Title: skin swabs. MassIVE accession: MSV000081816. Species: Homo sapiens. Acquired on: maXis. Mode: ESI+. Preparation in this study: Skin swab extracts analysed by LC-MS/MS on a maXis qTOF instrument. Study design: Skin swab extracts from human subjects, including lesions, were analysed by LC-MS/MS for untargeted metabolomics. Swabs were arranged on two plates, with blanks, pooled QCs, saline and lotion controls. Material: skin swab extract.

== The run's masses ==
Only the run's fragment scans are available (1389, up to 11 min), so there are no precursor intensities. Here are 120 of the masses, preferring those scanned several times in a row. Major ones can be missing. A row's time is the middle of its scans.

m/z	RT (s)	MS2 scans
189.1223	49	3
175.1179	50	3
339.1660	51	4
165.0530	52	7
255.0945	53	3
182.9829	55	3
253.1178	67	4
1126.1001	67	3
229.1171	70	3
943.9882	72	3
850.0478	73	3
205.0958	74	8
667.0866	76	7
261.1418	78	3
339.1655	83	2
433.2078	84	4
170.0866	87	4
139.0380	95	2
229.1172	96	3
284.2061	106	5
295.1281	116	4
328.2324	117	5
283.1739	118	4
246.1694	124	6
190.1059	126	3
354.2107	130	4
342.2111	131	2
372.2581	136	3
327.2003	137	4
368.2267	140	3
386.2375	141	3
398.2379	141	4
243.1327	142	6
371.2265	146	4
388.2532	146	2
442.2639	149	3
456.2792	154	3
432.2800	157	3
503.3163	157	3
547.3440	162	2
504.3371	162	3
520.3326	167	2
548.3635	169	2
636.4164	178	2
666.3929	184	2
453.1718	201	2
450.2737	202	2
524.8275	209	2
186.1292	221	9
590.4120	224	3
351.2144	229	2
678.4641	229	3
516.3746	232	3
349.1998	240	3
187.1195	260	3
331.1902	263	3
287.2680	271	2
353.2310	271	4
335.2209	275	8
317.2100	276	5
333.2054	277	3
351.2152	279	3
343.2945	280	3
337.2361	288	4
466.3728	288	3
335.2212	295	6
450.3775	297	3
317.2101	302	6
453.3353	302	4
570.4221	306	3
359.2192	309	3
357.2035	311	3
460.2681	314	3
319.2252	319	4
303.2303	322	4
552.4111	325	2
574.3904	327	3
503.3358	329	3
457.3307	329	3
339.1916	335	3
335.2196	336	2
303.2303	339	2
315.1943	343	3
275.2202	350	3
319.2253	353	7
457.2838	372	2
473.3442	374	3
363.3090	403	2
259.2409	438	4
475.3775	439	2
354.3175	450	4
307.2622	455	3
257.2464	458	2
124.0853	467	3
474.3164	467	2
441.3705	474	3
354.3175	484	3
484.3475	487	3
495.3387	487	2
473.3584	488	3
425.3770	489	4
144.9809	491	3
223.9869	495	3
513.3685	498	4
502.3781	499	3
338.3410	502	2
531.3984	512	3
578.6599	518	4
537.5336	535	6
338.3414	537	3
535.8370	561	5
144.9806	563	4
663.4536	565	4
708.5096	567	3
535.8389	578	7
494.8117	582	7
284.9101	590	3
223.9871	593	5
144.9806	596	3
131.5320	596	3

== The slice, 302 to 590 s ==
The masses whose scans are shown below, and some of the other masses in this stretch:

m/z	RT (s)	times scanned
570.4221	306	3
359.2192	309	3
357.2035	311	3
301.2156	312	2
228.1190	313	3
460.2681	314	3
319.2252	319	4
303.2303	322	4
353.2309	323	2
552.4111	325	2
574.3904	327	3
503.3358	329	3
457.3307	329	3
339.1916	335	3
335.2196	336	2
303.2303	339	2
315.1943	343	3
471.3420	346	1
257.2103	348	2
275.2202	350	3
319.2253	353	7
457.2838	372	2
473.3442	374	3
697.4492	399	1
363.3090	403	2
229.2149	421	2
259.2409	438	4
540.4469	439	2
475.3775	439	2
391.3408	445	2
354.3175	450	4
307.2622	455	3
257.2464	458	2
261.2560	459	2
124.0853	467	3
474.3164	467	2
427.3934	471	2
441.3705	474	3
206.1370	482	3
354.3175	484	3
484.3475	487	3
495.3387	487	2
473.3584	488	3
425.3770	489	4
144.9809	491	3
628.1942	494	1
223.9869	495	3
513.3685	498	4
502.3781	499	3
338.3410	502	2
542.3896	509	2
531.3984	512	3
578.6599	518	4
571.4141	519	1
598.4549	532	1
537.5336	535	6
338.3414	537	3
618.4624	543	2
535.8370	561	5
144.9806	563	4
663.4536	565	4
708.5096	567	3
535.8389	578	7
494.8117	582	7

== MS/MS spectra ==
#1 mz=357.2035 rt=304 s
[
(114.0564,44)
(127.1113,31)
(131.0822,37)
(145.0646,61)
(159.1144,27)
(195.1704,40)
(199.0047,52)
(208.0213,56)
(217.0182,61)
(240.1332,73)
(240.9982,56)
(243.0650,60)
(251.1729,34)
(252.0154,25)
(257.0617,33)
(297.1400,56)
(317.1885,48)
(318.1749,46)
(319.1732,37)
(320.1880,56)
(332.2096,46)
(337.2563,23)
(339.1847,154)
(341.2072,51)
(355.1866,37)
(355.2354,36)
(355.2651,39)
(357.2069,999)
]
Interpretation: Tentative composition C20H30NaO4+. This scan alone may not settle the call.

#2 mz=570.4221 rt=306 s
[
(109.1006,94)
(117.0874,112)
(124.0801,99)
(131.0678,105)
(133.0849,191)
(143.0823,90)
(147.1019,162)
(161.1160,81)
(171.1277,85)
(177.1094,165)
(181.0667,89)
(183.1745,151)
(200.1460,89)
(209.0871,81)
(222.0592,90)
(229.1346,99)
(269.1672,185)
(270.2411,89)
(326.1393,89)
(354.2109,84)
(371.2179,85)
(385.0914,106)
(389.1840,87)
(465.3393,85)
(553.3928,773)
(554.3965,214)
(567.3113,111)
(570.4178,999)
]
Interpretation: Losses from the precursor: NH3 to 553.3928.

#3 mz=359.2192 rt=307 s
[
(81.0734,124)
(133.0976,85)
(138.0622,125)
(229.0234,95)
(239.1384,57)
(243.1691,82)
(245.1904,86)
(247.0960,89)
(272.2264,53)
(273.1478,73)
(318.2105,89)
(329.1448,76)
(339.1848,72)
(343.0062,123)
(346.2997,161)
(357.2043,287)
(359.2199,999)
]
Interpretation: Tentative composition C20H32NaO4+. This scan alone may not settle the call.

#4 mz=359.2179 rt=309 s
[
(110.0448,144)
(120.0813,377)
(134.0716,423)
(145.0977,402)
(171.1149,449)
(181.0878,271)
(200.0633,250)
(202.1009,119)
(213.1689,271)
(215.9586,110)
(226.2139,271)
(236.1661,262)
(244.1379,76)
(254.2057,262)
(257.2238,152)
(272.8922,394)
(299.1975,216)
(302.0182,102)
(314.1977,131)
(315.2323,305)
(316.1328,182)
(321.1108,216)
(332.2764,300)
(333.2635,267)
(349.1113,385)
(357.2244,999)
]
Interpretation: Losses from the precursor: CH3NO to 314.1977, C2H4O2 to 299.1975.

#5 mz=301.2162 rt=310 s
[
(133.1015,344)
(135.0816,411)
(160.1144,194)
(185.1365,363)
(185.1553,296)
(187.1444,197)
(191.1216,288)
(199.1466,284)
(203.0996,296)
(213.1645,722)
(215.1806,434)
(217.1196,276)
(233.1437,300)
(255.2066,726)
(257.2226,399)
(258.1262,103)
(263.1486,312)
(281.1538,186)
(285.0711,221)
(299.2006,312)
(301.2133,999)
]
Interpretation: Tentative composition C20H29O2+.

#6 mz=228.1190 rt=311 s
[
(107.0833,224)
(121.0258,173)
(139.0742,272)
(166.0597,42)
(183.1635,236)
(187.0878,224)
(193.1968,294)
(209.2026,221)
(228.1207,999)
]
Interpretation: Tentative composition C9H19NNaO4+. Another ion of the same compound would help confirm this.

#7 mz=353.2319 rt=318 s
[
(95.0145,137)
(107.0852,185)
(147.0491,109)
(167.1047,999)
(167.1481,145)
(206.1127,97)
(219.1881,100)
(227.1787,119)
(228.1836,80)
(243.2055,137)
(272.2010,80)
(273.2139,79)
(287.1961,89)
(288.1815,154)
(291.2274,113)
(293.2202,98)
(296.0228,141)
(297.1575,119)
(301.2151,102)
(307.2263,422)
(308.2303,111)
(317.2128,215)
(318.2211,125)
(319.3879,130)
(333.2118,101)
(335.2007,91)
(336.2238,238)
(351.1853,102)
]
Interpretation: The ion is C20H33O5+. (p = 0.92).
Fragment ions:
- 95.0145: C5H3O2+
- 107.0852: C8H11+
- 167.1047: C10H15O2+
- 227.1787: C17H23+
- 307.2263: C19H31O3+ (CH2O2 lost)
- 317.2128: C20H29O3+ (2 H2O lost)

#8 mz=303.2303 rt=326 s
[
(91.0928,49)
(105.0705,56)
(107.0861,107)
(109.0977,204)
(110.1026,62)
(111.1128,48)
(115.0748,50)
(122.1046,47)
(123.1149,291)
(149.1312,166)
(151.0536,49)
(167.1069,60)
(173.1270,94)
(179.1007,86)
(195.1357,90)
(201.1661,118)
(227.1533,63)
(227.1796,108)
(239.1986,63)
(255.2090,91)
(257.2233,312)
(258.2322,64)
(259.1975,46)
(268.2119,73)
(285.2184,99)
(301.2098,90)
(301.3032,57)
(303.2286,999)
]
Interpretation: The ion is C20H31O2+. (p = 0.97).
Fragment ions:
- 105.0705: C8H9+
- 107.0861: C8H11+
- 115.0748: C6H11O2+
- 123.1149: C9H15+
- 149.1312: C11H17+
- 167.1069: C10H15O2+
- 195.1357: C12H19O2+
- 227.1796: C17H23+ (C3H8O2 lost)
- 239.1986: C15H27O2+ (C5H4 lost)
- 255.2090: C19H27+ (CH4O2 lost)
- 257.2233: C19H29+ (CH2O2 lost)
- 285.2184: C20H29O+ (H2O lost)
- 303.2286: C20H31O2+ (precursor)

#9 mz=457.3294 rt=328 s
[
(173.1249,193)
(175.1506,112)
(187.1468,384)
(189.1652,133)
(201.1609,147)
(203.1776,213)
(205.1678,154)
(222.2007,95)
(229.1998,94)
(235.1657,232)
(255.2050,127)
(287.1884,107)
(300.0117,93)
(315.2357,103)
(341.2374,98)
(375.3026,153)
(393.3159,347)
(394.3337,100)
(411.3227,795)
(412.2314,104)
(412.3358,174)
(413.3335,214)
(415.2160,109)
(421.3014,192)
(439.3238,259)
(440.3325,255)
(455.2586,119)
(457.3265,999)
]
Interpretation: The ion is C29H45O4+. (p = 0.91).
Fragment ions:
- 187.1468: C14H19+
- 189.1652: C14H21+
- 203.1776: C15H23+
- 375.3026: C28H39+
- 393.3159: C28H41O+ (CH2O2 + H2O lost)
- 411.3227: C28H43O2+ (CH2O2 lost)
- 439.3238: C29H43O3+ (H2O lost)
- 457.3265: C29H45O4+ (precursor)

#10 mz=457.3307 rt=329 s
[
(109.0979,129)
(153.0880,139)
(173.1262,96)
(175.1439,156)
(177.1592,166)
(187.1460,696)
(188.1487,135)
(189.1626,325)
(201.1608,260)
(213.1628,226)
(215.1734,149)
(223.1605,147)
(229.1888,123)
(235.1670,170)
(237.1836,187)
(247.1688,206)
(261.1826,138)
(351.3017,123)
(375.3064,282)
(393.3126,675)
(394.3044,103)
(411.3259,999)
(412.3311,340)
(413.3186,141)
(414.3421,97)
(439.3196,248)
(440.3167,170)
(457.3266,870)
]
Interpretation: The ion is C29H45O4+. (p = 0.97).
Fragment ions:
- 187.1460: C14H19+
- 189.1626: C14H21+
- 213.1628: C16H21+
- 235.1670: C15H23O2+
- 237.1836: C15H25O2+
- 247.1688: C16H23O2+
- 261.1826: C17H25O2+
- 351.3017: C26H39+
- 375.3064: C28H39+
- 393.3126: C28H41O+ (CH2O2 + H2O lost)
- 411.3259: C28H43O2+ (CH2O2 lost)
- 439.3196: C29H43O3+ (H2O lost)
- 457.3266: C29H45O4+ (precursor)

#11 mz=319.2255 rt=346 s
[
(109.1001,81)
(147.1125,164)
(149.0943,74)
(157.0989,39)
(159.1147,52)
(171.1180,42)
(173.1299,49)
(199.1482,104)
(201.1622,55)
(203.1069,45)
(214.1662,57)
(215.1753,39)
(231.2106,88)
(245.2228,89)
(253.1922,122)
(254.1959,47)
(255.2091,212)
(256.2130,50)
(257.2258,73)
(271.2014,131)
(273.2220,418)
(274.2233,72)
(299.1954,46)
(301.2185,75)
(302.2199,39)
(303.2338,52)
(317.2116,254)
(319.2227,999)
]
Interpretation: The ion is C20H31O3+. (p = 1.00).
Fragment ions:
- 109.1001: C8H13+
- 149.0943: C10H13O+
- 159.1147: C12H15+
- 171.1180: C13H15+
- 199.1482: C15H19+
- 201.1622: C15H21+
- 203.1069: C13H15O2+
- 231.2106: C17H27+ (C3H4O3 lost)
- 253.1922: C19H25+
- 255.2091: C19H27+ (CH2O2 + H2O lost)
- 257.2258: C19H29+ (CH2O3 lost)
- 273.2220: C19H29O+ (CH2O2 lost)
- 301.2185: C20H29O2+ (H2O lost)
- 319.2227: C20H31O3+ (precursor)

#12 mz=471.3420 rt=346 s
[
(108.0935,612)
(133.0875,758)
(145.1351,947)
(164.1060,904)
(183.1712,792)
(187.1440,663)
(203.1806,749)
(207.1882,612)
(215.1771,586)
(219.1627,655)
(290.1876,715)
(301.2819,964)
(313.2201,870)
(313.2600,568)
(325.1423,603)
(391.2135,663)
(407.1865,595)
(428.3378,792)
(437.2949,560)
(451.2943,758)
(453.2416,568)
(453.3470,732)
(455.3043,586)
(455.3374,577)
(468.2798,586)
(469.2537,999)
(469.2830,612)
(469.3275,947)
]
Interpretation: Tentative composition C30H47O4+. This scan alone may not settle the call. Some main peaks are unassigned, so the spectrum may be mixed.

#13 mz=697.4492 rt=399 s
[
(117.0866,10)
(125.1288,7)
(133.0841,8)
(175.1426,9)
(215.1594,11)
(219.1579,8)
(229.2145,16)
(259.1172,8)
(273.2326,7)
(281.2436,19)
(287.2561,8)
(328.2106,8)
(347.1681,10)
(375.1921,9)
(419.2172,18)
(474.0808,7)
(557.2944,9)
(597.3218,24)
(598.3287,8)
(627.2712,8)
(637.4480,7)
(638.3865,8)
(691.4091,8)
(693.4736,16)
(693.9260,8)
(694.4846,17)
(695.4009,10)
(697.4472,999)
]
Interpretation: Unknown.

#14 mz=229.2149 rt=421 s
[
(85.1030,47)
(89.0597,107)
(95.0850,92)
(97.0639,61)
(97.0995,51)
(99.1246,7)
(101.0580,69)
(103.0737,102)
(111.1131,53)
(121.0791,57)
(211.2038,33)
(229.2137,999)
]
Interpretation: The ion is C14H29O2+. (p = 1.00).
Fragment ions:
- 95.0850: C7H11+
- 97.0639: C6H9O+
- 97.0995: C7H13+
- 101.0580: C5H9O2+
- 103.0737: C5H11O2+
- 211.2038: C14H27O+ (H2O lost)
- 229.2137: C14H29O2+ (precursor)

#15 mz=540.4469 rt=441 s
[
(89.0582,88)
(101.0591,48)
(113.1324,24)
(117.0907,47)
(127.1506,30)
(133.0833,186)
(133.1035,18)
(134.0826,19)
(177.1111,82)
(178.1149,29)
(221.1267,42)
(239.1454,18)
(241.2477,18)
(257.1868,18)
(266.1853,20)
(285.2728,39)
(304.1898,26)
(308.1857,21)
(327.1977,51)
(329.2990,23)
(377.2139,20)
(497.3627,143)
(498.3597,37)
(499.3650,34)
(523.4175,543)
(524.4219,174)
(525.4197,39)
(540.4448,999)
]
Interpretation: The ion is C28H62NO8+. Another ion of the same compound would help confirm this. (p = 0.93).
Fragment ions:
- 101.0591: C5H9O2+
- 113.1324: C8H17+
- 117.0907: C6H13O2+
- 327.1977: C14H31O8+
- 523.4175: C28H59O8+ (NH3 lost)
- 540.4448: C28H62NO8+ (precursor)

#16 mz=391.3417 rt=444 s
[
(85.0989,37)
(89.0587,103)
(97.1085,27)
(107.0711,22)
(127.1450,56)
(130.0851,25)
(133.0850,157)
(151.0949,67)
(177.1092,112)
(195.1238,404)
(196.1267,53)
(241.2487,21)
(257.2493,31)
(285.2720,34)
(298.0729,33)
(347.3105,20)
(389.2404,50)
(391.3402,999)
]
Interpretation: The ion is C22H47O5+. (p = 1.00). Class: Organooxygen compounds. May be an in-source fragment.
Fragment ions:
- 107.0711: C4H11O3+
- 151.0949: C6H15O4+
- 195.1238: C8H19O5+
- 257.2493: C16H33O2+
- 391.3402: C22H47O5+ (precursor)

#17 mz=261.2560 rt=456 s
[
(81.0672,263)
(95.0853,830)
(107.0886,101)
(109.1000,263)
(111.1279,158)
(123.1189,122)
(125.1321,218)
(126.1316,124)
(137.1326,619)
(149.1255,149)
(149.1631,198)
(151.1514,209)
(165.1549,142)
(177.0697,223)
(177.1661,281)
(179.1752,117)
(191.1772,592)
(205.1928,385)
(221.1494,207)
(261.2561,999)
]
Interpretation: The ion is C19H33+. (p = 0.94).
Fragment ions:
- 95.0853: C7H11+
- 109.1000: C8H13+
- 125.1321: C9H17+
- 137.1326: C10H17+
- 191.1772: C14H23+ (C5H10 lost)
- 205.1928: C15H25+ (C4H8 lost)
- 261.2561: C19H33+ (precursor)

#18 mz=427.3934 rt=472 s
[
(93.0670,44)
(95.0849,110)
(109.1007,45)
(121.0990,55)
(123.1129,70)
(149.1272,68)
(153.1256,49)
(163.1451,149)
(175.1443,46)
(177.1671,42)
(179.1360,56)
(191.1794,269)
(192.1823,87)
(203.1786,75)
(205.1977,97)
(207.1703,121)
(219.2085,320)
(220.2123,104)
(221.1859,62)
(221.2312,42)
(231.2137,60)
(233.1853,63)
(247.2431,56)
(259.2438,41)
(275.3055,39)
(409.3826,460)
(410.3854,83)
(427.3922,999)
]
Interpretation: The ion is C30H51O+. (p = 1.00). Class: Prenol lipids.
Fragment ions:
- 95.0849: C7H11+
- 109.1007: C8H13+
- 153.1256: C10H17O+
- 191.1794: C14H23+
- 203.1786: C15H23+
- 219.2085: C16H27+
- 247.2431: C18H31+
- 259.2438: C19H31+
- 409.3826: C30H49+ (H2O lost)
- 427.3922: C30H51O+ (precursor)

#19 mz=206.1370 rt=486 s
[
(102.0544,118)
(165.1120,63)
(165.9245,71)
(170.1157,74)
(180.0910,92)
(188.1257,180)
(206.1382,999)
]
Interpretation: The ion is C9H20NO4+. (p = 0.92).
Fragment ions:
- 102.0544: C4H8NO2+
- 165.1120: C7H17O4+ (C2H3N lost)
- 170.1157: C9H16NO2+ (2 H2O lost)
- 188.1257: C9H18NO3+ (H2O lost)
- 206.1382: C9H20NO4+ (precursor)

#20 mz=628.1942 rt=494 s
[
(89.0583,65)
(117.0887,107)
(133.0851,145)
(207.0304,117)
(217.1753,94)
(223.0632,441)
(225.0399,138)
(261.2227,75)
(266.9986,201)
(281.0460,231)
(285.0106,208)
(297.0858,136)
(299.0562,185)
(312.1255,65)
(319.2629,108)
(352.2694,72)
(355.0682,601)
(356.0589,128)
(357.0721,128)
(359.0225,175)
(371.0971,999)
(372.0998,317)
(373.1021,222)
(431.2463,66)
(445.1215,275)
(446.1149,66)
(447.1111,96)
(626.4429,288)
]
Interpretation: Reads as siloxane background ion. (p = 0.95)

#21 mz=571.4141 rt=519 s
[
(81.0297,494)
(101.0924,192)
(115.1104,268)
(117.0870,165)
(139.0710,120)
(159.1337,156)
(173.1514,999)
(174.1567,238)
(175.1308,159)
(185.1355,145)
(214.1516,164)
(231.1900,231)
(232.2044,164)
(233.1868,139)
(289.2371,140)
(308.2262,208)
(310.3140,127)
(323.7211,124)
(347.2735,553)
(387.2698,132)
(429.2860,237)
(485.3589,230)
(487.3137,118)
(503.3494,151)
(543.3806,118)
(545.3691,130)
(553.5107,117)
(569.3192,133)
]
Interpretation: Losses from the precursor: C2H4 to 543.3806, C5H8 to 503.3494.

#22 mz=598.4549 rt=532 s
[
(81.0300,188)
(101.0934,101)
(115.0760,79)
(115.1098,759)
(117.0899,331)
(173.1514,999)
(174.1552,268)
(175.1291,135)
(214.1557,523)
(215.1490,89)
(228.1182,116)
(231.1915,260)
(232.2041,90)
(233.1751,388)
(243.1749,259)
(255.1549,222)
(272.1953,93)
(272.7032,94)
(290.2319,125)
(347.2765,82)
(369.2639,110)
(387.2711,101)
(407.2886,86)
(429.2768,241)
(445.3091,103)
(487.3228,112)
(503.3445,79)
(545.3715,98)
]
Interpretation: Tentative composition C30H64NO10+. This scan alone may not settle the call. (p = 0.72).
Fragment ions:
- 115.0760: C6H11O2+
- 115.1098: C7H15O+
- 117.0899: C6H13O2+
- 173.1514: C10H21O2+
- 232.2041: C16H26N+
- 233.1751: C12H25O4+
- 243.1749: C17H23O+
- 290.2319: C15H32NO4+
- 347.2765: C19H39O5+

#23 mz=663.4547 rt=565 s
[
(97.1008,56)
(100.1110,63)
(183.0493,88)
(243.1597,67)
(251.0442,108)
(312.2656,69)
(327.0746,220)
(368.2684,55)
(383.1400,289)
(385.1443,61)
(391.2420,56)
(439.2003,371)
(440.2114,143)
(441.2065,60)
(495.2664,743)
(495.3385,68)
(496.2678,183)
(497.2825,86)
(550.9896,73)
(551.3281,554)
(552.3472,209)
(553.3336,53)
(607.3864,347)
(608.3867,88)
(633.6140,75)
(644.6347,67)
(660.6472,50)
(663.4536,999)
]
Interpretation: Formula C42H63O4P, ion [M+H]+. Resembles Tris(2,4-di-tert-butylphenyl)phosphate (CC(C)(C)c1ccc(OP(=O)(Oc2ccc(C(C)(C)C)cc2C(C)(C)C)Oc2ccc(C(C)(C)C)cc2C(C)(C)C)c(C(C)(C)C)c1) but not peak for peak; possibly an isomer.
Fragment ions:
- 327.0746: C18H16O4P+
- 383.1400: C22H24O4P+
- 439.2003: C26H32O4P+
- 495.2664: C30H40O4P+
- 551.3281: C34H48O4P+
- 607.3864: C38H56O4P+ (C4H8 lost)
- 663.4536: C42H64O4P+ (precursor)

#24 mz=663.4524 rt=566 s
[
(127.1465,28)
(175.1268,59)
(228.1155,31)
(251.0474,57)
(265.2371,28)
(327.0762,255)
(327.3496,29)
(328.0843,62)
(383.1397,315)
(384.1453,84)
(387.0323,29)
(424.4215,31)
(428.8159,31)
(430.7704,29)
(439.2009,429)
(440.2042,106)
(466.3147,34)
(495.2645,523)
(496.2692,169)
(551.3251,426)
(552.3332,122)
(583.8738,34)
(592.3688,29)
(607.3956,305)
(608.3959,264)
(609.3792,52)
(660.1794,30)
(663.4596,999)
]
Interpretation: Formula C42H63O4P, ion [M+H]+. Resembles Tris(2,4-di-tert-butylphenyl)phosphate (CC(C)(C)c1ccc(OP(=O)(Oc2ccc(C(C)(C)C)cc2C(C)(C)C)Oc2ccc(C(C)(C)C)cc2C(C)(C)C)c(C(C)(C)C)c1) but not peak for peak; possibly an isomer.
Fragment ions:
- 383.1397: C22H24O4P+
- 439.2009: C26H32O4P+
- 495.2645: C30H40O4P+
- 551.3251: C34H48O4P+
- 607.3956: C38H56O4P+ (C4H8 lost)
- 663.4596: C42H64O4P+ (precursor)

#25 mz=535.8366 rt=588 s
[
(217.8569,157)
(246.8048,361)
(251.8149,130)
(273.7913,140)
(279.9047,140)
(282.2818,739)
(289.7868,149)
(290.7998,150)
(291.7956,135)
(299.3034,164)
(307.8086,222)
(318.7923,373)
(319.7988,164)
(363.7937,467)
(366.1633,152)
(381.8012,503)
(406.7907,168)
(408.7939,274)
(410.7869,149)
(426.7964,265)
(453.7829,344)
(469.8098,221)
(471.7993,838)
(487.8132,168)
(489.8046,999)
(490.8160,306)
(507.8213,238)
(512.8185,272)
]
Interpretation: Losses from the precursor: CH3NO to 490.8160, C5H7NO3 to 406.7907.

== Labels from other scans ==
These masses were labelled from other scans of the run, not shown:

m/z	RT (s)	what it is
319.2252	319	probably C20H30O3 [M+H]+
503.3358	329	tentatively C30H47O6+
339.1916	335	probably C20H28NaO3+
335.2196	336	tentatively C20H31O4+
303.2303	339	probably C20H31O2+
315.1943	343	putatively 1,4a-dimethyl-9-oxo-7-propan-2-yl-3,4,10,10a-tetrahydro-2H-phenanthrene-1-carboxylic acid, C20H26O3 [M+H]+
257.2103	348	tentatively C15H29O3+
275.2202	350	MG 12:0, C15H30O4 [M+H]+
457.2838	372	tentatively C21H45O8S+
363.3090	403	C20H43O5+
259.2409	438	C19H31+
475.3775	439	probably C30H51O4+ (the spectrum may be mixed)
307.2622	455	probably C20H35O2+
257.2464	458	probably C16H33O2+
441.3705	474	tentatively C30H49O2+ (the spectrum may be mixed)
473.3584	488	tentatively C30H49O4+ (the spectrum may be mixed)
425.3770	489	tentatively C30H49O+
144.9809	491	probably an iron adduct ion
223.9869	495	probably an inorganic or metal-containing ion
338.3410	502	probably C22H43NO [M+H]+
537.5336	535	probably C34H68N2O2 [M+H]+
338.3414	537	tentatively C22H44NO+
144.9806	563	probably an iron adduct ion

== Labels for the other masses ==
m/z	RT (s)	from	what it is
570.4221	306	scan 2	unknown
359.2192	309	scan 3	tentatively C20H32NaO4+
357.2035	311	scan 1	tentatively C20H30NaO4+
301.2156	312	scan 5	tentatively C20H29O2+
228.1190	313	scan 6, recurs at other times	tentatively C9H19NNaO4+ (perhaps background, or a peak's tail)
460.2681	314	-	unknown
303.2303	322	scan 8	C20H31O2+
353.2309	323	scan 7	C20H33O5+
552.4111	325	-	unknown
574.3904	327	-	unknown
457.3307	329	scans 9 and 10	C29H45O4+
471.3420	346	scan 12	tentatively C30H47O4+ (the spectrum may be mixed)
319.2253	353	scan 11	C20H31O3+
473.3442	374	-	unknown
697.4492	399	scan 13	unknown
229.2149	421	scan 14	C14H29O2+
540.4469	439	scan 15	probably C28H62NO8+
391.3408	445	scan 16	C22H47O5+
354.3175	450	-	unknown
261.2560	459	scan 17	C19H33+
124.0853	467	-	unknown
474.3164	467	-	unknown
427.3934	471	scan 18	C30H51O+
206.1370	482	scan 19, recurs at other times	C9H20NO4+ (perhaps background, or a peak's tail)
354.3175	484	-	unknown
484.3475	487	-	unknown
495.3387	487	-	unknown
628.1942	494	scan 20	probably a siloxane background ion
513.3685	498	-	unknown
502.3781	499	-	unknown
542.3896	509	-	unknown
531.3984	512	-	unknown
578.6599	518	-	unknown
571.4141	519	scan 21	unknown
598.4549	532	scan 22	tentatively C30H64NO10+
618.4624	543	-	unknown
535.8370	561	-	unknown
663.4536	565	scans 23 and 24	tentatively Tris(2,4-di-tert-butylphenyl)phosphate or an isomer, C42H63O4P [M+H]+, usually a lab contaminant
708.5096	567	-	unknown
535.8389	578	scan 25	unknown
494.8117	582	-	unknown